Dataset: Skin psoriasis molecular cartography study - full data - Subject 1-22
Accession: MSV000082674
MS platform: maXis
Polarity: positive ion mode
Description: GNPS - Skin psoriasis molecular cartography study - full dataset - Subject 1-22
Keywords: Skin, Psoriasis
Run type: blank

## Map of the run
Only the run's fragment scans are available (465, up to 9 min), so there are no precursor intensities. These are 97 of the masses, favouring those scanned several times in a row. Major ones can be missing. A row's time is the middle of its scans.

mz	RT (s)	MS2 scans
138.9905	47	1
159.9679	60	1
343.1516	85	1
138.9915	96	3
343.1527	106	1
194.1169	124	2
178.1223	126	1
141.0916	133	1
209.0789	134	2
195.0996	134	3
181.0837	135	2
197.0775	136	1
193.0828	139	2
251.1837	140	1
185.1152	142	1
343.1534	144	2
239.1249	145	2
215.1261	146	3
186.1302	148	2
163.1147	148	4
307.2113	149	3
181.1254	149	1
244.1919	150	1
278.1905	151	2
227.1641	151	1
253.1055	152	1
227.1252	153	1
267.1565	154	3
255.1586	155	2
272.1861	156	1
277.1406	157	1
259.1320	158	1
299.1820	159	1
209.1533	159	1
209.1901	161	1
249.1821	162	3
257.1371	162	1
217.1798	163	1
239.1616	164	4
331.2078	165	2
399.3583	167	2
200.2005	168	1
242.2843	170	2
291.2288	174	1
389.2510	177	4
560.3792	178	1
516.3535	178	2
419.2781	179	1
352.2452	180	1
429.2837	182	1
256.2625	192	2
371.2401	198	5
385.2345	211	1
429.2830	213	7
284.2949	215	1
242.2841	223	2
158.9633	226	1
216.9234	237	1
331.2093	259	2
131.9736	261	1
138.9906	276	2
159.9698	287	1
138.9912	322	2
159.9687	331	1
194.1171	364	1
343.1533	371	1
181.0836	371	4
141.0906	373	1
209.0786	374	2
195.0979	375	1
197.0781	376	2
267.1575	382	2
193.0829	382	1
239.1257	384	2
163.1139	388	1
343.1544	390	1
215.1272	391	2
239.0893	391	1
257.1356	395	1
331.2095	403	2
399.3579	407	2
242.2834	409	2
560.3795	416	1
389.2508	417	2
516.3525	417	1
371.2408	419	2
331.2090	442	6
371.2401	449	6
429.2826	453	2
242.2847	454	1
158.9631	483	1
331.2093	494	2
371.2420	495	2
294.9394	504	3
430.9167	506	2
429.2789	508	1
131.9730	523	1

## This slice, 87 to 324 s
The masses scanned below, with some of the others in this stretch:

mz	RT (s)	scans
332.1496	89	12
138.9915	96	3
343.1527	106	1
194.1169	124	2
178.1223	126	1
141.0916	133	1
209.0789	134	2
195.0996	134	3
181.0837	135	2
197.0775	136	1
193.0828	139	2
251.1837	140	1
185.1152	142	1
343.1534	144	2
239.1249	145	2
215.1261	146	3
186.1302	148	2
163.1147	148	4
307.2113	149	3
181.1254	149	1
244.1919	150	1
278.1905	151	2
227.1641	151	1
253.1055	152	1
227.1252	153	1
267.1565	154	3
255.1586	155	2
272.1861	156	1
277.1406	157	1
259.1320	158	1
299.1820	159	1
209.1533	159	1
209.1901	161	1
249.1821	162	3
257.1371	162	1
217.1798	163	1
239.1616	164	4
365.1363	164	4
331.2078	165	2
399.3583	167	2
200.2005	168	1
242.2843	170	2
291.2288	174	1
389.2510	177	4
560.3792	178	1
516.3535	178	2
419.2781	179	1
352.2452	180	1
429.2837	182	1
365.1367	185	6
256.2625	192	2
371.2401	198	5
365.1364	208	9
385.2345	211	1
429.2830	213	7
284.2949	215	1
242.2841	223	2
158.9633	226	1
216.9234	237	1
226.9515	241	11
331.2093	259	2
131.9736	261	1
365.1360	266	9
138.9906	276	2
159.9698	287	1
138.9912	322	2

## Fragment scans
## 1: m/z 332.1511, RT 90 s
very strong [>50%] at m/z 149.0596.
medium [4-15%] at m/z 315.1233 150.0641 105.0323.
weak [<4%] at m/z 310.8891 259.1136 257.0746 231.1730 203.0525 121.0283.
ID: Tentatively Diethylene glycol dibenzoate, O=C(OCCOCCOC(=O)c1ccccc1)c1ccccc1 (C18H18O5, [M+NH4]+). This scan alone may not settle the call. Estimated probability 0.68.
Chance of each structure for C18H18O5 [M+NH4]+:
Diethylene glycol dibenzoate, O=C(OCCOCCOC(=O)c1ccccc1)c1ccccc1 (68%)
not listed (32%)
Fragment ions:
m/z 105.0323 C7H5O+
m/z 149.0596 C9H9O2+
m/z 315.1233 C18H19O5+ loss of NH3

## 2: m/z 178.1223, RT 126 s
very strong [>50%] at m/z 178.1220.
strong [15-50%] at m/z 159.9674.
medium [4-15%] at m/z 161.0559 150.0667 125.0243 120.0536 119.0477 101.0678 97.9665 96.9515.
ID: Precursor loses C3H9N to 119.0477.

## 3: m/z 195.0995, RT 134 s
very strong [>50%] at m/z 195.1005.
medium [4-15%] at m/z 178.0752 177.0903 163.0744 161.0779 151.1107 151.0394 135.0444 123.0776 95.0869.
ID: Precursor loses CH4O to 163.0744, CO2 to 151.1107.

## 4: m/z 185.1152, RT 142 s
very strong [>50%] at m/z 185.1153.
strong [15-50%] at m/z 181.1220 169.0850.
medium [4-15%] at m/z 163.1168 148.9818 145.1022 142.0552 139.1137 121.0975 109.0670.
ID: No annotation.

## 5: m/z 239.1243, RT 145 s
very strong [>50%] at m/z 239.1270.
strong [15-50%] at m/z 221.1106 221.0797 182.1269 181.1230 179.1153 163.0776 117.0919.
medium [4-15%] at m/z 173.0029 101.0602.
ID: Small ions: 117.0919 C6H13O2+, 101.0602 C5H9O2+.

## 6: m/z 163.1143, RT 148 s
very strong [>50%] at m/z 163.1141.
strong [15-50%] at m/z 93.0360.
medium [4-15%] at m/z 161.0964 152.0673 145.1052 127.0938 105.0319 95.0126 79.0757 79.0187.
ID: Tentative composition C8H19OS+. This spectrum alone may not be enough to confirm it.

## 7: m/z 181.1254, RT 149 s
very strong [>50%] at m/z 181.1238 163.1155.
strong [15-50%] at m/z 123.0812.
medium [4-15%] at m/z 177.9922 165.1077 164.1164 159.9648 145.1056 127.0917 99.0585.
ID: Precursor loses H2O to 163.1155.

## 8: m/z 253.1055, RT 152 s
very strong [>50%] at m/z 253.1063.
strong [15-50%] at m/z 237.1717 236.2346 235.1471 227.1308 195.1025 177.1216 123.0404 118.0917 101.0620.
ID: Tentative composition C11H18NaO5+. This ion alone may not settle the call.

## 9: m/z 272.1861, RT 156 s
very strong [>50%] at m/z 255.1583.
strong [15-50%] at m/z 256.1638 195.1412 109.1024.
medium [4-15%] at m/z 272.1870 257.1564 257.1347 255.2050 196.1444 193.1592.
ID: Tentative composition C14H26NO4+. Estimated probability 0.60.
Fragment ions:
m/z 193.1592 C13H21O+ loss of CH5NO3
m/z 255.1583 C14H23O4+ loss of NH3
m/z 272.1870 C14H26NO4+ precursor

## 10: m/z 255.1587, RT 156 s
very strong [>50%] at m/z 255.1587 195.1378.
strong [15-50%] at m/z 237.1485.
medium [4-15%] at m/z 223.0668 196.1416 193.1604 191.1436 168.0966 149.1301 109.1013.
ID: Ion C14H23O4+, likely [M+H]+ of C14H22O4; structure open. Estimated probability 0.77.
Fragment ions:
m/z 109.1013 C8H13+
m/z 191.1436 C13H19O+ loss of CH2O2 + H2O
m/z 195.1378 C12H19O2+ loss of C2H4O2
m/z 237.1485 C14H21O3+ loss of H2O
m/z 255.1587 C14H23O4+ precursor

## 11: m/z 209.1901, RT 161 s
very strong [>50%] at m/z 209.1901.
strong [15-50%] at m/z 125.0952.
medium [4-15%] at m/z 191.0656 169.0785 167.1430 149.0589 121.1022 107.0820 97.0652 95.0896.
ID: The ion is C14H25O+.

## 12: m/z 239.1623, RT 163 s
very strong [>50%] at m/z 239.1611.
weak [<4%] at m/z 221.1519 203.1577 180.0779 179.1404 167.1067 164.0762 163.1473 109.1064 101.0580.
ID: The ion is C12H24NaO3+. This ion alone may not settle the call.

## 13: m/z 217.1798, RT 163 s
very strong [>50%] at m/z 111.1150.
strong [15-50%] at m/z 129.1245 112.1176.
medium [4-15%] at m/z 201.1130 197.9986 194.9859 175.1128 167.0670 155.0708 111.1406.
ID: The ion is C12H25O3+. Much of the strong signal is not assigned to this ion.

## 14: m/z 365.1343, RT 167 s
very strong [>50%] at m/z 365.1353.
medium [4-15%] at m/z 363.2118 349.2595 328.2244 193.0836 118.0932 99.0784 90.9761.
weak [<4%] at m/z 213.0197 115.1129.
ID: Tentative composition C20H22NaO5+. This ion alone may not settle the call.

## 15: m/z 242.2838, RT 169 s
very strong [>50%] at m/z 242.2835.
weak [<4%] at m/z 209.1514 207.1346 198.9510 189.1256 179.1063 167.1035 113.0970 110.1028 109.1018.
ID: Tentative composition C16H36N+.

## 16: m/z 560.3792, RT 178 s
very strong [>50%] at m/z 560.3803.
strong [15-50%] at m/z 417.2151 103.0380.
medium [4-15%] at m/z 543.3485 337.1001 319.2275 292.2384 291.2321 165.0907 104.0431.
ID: Small ions: 103.0380 C4H7O3+.

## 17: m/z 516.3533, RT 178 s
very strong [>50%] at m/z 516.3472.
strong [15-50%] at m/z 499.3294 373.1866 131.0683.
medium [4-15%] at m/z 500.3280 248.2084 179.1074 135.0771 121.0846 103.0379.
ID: Precursor loses NH3 to 499.3294. Small ions: 121.0846 C5H13O3+, 103.0379 C4H7O3+. Ranked ion formulas (unconfirmed): C26H51N3O5P+, score 0.42.

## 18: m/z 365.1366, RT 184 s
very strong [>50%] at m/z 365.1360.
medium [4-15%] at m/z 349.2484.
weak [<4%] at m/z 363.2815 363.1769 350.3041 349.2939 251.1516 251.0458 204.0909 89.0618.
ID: Tentative composition C20H22NaO5+. This ion alone may not settle the call.

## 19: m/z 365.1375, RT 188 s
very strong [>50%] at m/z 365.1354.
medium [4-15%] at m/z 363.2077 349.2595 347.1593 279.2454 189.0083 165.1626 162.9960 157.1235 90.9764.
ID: Tentative composition C20H22NaO5+. This ion alone may not settle the call.

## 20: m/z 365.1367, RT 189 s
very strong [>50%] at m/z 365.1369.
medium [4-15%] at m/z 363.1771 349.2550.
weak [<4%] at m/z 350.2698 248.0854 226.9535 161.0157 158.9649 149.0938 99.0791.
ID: Tentative composition C20H22NaO5+. This ion alone may not settle the call.

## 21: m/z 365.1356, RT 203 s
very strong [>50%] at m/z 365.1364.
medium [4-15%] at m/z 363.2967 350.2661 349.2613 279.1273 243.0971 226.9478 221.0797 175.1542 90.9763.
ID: Tentative composition C20H22NaO5+.

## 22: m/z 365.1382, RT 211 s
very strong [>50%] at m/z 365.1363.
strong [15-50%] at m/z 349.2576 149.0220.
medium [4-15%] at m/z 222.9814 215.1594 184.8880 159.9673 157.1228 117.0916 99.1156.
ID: Tentative composition C22H21O5+.

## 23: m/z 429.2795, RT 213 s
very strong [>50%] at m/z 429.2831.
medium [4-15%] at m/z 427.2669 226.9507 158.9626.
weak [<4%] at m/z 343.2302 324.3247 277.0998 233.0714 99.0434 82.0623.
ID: Tentative composition C18H41N2O9+. This ion alone may not settle the call.

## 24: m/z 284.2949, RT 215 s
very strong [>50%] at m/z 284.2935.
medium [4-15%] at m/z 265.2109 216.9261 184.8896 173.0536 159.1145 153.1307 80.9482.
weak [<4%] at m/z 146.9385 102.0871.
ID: Tentative composition C18H38NO+.

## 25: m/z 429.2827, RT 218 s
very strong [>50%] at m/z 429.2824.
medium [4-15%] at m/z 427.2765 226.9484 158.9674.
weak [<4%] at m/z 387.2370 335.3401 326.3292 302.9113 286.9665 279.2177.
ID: Precursor loses C3H6 to 387.2370.

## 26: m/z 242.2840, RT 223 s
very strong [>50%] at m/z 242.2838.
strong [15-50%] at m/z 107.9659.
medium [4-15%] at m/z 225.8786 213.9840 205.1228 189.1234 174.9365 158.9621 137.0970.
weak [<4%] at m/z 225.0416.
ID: The ion is C16H36N+.

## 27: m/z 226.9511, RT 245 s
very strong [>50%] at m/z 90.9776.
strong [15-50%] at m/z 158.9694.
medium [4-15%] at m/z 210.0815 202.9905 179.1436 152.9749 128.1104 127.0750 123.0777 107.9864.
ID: Reads as salt cluster ion. This scan alone may not settle the call. Estimated probability 0.78.

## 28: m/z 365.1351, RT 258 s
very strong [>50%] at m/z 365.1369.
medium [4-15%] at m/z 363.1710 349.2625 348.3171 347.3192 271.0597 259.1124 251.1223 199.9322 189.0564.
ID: Tentative composition C20H22NaO5+. This ion alone may not settle the call.

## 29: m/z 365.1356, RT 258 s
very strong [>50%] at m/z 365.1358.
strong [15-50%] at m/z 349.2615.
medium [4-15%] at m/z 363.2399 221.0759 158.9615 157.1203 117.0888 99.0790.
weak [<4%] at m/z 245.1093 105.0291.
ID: Tentative composition C20H22NaO5+. This ion alone may not settle the call.

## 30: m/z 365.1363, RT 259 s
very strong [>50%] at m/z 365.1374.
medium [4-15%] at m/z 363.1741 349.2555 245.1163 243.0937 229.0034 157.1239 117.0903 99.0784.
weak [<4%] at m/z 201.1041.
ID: Tentative composition C20H22NaO5+. This ion alone may not settle the call.

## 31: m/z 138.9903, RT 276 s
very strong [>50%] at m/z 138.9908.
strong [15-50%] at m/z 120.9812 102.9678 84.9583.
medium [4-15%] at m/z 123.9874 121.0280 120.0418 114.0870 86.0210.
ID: Reads as inorganic or metal-containing ion. Estimated probability 0.80.

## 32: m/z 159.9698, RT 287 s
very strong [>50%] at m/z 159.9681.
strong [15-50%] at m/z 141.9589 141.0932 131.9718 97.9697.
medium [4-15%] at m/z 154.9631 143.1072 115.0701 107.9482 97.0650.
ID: Precursor loses H2O to 141.9589.

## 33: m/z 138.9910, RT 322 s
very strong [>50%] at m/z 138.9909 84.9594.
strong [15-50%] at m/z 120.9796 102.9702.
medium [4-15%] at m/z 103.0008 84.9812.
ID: Likely calcium adduct ion: CaCH7O5+. Estimated probability 0.79.

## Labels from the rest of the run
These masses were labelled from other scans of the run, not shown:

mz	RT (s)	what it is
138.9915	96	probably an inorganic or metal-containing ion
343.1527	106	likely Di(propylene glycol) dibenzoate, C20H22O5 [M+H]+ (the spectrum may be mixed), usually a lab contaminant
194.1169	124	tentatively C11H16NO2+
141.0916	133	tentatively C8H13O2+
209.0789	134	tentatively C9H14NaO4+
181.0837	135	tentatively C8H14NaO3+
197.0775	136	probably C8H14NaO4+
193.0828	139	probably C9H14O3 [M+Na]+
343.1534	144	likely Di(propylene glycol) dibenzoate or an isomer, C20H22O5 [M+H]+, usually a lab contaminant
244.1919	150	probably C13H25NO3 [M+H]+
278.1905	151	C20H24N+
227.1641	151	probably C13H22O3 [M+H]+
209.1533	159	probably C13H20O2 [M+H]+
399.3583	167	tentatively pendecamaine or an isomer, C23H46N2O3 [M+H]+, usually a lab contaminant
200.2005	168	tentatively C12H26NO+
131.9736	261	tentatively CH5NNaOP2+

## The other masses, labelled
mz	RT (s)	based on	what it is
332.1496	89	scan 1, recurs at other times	tentatively Diethylene glycol dibenzoate, C18H18O5 [M+NH4]+, usually a lab contaminant (perhaps background, or a peak's tail)
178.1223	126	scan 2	unknown
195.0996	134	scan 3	unknown
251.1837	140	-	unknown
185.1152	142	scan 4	unknown
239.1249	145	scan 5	unknown
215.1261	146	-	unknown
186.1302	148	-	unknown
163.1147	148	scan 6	tentatively C8H19OS+
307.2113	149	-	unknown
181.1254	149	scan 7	unknown
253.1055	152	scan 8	tentatively C11H18NaO5+
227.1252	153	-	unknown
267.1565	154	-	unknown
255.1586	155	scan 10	probably C14H22O4 [M+H]+
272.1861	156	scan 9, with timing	probably [M+NH4]+ of the molecule that gives 255.1586 (C14H22O4)
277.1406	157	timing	probably [M+Na]+ of the molecule that gives 255.1586 (C14H22O4)
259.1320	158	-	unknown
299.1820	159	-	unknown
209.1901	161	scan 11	probably C14H25O+
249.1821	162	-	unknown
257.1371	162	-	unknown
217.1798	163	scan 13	probably C12H25O3+ (the spectrum may be mixed)
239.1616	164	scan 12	probably C12H24NaO3+
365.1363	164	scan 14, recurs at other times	tentatively C20H22NaO5+ (perhaps background, or a peak's tail)
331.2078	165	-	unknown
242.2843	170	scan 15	tentatively C16H36N+
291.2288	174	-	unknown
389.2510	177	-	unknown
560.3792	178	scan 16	unknown
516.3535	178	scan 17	unknown
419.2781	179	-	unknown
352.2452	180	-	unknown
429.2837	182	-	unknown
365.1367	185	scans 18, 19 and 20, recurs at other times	tentatively C20H22NaO5+ (perhaps background, or a peak's tail)
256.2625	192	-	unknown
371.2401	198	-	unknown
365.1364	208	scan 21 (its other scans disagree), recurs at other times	tentatively C20H22NaO5+ (perhaps background, or a peak's tail)
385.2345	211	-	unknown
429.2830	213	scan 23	tentatively C18H41N2O9+
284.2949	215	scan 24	tentatively C18H38NO+
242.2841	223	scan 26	probably C16H36N+
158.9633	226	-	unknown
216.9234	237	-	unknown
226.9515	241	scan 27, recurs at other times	probably a salt cluster ion (perhaps background, or a peak's tail)
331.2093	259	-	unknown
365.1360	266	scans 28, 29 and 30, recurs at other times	tentatively C20H22NaO5+ (perhaps background, or a peak's tail)
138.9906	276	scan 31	probably an inorganic or metal-containing ion
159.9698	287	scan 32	unknown
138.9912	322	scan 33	probably a calcium adduct ion

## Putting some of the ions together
- At 155 s, 3 masses probably come from one molecule, C14H22O4: 255.1586 [M+H]+, 277.1406 [M+Na]+ and 272.1861 [M+NH4]+.